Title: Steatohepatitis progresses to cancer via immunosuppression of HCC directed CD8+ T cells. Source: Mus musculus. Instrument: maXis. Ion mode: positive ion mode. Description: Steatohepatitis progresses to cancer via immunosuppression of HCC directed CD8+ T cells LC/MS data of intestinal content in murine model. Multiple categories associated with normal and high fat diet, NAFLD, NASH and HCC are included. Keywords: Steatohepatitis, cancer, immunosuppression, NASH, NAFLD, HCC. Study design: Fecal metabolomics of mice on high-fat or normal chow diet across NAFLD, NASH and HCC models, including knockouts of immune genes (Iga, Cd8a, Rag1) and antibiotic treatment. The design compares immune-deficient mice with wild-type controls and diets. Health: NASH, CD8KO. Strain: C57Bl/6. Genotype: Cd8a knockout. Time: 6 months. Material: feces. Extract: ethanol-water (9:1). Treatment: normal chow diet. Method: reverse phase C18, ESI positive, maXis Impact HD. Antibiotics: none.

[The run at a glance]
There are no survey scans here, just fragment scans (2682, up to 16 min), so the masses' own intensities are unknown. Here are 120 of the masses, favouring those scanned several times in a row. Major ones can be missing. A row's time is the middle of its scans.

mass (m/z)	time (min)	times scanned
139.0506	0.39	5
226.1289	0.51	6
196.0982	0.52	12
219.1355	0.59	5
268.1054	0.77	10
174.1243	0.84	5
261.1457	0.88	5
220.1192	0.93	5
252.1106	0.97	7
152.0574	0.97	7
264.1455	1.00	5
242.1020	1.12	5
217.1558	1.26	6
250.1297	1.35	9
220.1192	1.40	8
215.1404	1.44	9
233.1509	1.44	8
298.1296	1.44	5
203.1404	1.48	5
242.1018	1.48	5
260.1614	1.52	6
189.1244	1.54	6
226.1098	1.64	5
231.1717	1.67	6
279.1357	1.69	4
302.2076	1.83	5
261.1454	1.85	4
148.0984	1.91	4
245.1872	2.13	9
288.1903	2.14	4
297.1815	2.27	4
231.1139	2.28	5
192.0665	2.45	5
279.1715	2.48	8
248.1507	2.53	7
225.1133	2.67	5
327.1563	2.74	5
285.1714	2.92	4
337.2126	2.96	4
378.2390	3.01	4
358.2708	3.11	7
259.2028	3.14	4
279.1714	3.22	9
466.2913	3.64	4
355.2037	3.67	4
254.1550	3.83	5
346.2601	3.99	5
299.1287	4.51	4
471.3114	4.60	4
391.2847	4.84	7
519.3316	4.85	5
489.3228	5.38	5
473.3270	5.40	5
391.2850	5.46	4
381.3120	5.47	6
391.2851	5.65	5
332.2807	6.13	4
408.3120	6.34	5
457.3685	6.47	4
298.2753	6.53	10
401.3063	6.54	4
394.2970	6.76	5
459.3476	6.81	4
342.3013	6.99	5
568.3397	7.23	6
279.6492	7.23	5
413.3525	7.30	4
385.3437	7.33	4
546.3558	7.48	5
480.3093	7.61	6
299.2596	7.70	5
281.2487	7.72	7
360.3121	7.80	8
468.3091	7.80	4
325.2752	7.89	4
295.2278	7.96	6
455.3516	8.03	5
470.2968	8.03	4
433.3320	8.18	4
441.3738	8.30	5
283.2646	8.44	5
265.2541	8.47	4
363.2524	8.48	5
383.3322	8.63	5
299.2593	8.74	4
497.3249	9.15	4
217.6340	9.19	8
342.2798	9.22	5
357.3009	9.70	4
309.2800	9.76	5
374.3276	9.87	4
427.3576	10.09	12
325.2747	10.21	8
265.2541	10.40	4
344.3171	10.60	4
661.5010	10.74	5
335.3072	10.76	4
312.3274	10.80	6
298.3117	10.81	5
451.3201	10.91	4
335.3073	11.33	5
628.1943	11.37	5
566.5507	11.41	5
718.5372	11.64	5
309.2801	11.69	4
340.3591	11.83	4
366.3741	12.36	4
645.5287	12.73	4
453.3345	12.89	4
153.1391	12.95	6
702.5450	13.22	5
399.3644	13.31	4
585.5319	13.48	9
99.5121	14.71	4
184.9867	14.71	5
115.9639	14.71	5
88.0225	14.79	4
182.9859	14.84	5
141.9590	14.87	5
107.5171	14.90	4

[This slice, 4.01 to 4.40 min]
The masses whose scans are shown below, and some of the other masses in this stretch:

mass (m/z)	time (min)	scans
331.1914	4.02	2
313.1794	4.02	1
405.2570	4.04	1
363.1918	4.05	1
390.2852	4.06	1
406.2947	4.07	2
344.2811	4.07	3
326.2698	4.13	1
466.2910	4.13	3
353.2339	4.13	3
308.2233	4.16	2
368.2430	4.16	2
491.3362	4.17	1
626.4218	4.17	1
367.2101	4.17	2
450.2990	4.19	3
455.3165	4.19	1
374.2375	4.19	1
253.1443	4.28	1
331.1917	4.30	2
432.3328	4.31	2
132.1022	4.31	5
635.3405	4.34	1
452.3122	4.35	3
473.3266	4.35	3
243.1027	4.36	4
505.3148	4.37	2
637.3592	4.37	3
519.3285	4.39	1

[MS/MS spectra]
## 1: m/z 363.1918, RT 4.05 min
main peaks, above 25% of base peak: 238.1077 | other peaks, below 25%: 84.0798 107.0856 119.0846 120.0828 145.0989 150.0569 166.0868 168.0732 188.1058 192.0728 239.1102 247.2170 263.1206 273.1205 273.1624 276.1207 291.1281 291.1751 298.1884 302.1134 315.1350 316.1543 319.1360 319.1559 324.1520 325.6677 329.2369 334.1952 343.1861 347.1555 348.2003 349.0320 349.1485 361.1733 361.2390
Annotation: Best ion formula, uncertain: C19H27N2O5+. This ion alone may not settle the call.
Peak formulas, by exact mass:
84.0798 C5H10N+
107.0856 C8H11+
119.0846 C9H11+
166.0868 C9H12NO2+
188.1058 C12H14NO+
238.1077 C12H16NO4+
247.2170 C16H27N2+
263.1206 C17H15N2O+
273.1624 C16H21N2O2+ (C3H6O3 lost)
315.1350 C17H19N2O4+
316.1543 C18H22NO4+ (CH5NO lost)
319.1559 C18H23O5+ (CH4N2 lost)

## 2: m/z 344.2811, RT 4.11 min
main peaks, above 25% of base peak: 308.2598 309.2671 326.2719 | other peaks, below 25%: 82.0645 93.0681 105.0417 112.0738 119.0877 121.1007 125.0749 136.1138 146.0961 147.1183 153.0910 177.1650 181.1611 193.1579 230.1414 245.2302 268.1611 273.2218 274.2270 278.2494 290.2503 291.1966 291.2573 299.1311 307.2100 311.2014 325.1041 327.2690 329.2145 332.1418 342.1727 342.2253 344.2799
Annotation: Composition C19H38NO4+; not identified further.
Peak formulas, by exact mass:
82.0645 C5H8N+
121.1007 C9H13+
146.0961 C10H12N+
147.1183 C11H15+
153.0910 C9H13O2+
177.1650 C13H21+
273.2218 C19H29O+
278.2494 C18H32NO+
290.2503 C19H32NO+ (3 H2O lost)
308.2598 C19H34NO2+ (2 H2O lost)
326.2719 C19H36NO3+ (H2O lost)
344.2799 precursor

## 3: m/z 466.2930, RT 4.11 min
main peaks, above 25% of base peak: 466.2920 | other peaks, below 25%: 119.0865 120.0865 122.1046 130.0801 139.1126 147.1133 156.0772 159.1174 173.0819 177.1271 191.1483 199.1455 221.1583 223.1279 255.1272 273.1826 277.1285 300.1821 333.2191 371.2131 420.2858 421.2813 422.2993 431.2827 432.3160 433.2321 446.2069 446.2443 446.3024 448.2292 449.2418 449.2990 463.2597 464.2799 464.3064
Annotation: Losses from the precursor: CH2O2 to 420.2858. Fragments with one fitting formula: 159.1174 C12H15+, 119.0865 C9H11+. No formula scored well. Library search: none.

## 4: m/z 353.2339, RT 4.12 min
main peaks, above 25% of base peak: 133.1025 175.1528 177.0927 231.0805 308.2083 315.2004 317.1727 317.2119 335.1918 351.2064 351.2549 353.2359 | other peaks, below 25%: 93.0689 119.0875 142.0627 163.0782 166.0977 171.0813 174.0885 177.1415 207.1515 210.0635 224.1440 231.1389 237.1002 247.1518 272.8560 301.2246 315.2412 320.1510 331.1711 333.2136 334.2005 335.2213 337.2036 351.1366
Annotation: Best ion formula, uncertain: C20H33O5+.

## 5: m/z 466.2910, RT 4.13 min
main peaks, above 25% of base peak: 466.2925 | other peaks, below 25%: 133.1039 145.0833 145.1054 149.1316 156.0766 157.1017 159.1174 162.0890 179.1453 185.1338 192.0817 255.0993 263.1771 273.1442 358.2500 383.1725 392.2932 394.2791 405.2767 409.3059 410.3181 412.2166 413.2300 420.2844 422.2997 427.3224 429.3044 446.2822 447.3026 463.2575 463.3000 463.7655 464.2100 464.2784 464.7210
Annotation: Losses from the precursor: CO2 to 422.2997, CH2O2 to 420.2844, C2H2O3 to 392.2932. Fragments with one fitting formula: 159.1174 C12H15+, 157.1017 C12H13+. No formula scored well. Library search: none.

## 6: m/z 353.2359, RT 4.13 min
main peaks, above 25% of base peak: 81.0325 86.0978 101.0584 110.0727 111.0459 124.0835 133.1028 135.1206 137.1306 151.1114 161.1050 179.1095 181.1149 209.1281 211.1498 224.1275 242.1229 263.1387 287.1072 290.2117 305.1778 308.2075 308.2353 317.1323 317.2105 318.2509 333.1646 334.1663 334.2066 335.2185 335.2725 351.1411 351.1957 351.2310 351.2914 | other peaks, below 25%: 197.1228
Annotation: Fragments with one fitting formula: 133.1028 C10H13+, 86.0978 C5H12N+. Commonly read as 86.0978 (leucine or isoleucine immonium), though other structures fit. No formula scored well. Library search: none.

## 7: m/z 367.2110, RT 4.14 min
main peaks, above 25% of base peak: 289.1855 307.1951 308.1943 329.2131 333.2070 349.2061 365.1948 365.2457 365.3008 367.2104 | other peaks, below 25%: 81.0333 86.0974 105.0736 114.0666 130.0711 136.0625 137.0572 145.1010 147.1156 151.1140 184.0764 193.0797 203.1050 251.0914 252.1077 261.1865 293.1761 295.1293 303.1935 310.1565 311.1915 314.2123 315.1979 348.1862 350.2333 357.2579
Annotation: Losses from the precursor: CH2O2 + H2O to 303.1935. Fragments with one fitting formula: 86.0974 C5H12N+. Commonly read as 86.0974 (leucine or isoleucine immonium), though other structures fit. No formula scored well. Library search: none.

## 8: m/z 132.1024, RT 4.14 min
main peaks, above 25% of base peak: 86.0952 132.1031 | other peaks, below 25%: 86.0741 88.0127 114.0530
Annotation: Composition C6H14NO2+; not identified further. A better scan would help confirm this.

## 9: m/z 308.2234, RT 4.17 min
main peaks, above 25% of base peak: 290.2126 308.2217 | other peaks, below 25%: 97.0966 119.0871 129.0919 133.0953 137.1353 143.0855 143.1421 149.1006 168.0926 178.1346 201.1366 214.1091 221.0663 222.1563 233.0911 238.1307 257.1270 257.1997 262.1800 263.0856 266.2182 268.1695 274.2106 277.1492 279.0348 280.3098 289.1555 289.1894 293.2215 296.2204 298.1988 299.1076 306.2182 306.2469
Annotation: Ion C18H30NO3+, likely [M+H]+ of C18H29NO3; structure open.

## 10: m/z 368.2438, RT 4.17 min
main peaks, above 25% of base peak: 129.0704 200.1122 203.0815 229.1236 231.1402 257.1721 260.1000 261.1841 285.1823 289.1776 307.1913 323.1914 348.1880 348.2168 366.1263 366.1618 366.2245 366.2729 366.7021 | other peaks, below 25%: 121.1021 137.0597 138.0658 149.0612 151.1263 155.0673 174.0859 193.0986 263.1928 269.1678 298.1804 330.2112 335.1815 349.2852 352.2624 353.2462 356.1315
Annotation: Best ion formula, uncertain: C20H34NO5+. Much of the strong signal is not assigned to this ion.

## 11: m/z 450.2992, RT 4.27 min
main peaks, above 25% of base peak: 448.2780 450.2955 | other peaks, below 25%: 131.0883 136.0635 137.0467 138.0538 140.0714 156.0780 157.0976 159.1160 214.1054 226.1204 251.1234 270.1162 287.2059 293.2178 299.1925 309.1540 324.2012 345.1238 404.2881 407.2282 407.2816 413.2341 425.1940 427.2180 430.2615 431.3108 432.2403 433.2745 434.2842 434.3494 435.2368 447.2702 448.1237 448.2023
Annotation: Losses from the precursor: NH3 to 433.2745. Formula candidates: C24H40N3O5+, score 0.15. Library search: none.

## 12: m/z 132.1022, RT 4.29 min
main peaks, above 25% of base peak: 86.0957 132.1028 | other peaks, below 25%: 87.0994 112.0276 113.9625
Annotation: Tentatively Leucine, CC(C)CC(N)C(=O)O or a related isomer (C6H13NO2, [M+H]+). Class: Carboxylic acids and derivatives.
Peak formulas, by exact mass:
86.0957 C5H12N+ (CH2O2 lost)
132.1028 precursor

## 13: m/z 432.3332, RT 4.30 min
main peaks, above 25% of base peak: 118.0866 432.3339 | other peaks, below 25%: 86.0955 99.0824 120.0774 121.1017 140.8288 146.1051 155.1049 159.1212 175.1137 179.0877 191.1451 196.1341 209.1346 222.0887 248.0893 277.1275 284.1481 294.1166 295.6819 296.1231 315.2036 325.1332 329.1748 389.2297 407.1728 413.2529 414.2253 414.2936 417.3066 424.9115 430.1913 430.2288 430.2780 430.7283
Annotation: Fragments with one fitting formula: 121.1017 C9H13+, 118.0866 C5H12NO2+, 86.0955 C5H12N+. No formula scored well. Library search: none.

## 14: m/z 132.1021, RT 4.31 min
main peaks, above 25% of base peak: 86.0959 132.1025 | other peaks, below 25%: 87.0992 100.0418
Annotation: Tentatively Leucine, CC(C)CC(N)C(=O)O or a related isomer (C6H13NO2, [M+H]+).
Peak formulas, by exact mass:
86.0959 C5H12N+ (CH2O2 lost)
132.1025 precursor

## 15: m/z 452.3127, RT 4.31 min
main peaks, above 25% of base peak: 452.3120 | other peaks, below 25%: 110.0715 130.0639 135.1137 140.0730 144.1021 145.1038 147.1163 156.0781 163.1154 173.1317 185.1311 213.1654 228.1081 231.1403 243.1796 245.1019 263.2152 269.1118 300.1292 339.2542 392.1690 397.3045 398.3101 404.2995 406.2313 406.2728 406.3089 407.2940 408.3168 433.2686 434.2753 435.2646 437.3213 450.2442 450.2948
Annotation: Ion C24H42N3O5+, likely [M+H]+ of C24H41N3O5; structure open. A better scan would help confirm this.
Peak formulas, by exact mass:
110.0715 C5H8N3+
135.1137 C5H15N2O2+
144.1021 C7H14NO2+
147.1163 C11H15+
156.0781 C6H10N3O2+
173.1317 C13H17+
213.1654 C16H21+
231.1403 C15H19O2+
269.1118 C12H17N2O5+
339.2542 C20H35O4+
397.3045 C22H41N2O4+ (C2HNO lost)
406.2728 C22H36N3O4+ (C2H6O lost)
406.3089 C23H40N3O3+ (CH2O2 lost)
407.2940 C23H39N2O4+ (CH3NO lost)
452.3120 precursor

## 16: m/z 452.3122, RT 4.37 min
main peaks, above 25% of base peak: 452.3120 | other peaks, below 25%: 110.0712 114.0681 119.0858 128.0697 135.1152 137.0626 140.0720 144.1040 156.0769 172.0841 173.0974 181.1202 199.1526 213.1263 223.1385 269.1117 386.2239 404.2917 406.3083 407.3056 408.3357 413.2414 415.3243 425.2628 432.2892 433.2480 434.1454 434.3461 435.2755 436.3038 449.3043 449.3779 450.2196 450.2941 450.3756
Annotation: Best ion formula, uncertain: C24H42N3O5+. A better scan would help confirm this.

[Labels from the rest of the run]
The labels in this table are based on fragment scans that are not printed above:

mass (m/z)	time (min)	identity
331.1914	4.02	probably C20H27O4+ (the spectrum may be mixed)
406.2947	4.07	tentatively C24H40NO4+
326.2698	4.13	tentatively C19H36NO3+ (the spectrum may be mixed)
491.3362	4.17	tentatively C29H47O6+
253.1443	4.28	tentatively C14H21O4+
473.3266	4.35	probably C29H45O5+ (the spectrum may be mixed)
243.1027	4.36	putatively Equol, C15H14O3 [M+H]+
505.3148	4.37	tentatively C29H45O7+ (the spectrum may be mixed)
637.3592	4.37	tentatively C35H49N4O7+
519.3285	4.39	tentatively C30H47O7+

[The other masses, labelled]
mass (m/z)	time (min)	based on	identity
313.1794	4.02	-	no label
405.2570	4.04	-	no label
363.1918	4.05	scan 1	tentatively C19H27N2O5+
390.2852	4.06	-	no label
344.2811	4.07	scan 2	C19H38NO4+
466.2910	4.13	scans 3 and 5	no label
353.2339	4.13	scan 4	tentatively C20H33O5+
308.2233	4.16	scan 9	probably C18H29NO3 [M+H]+
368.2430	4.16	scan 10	tentatively C20H34NO5+ (the spectrum may be mixed)
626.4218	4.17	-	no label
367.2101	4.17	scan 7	no label
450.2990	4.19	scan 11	no label
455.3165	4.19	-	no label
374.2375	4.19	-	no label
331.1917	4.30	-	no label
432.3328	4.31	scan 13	no label
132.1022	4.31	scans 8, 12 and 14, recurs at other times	tentatively Leucine or an isomer, C6H13NO2 [M+H]+ (perhaps background, or a peak's tail)
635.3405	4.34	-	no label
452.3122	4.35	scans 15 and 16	probably C24H41N3O5 [M+H]+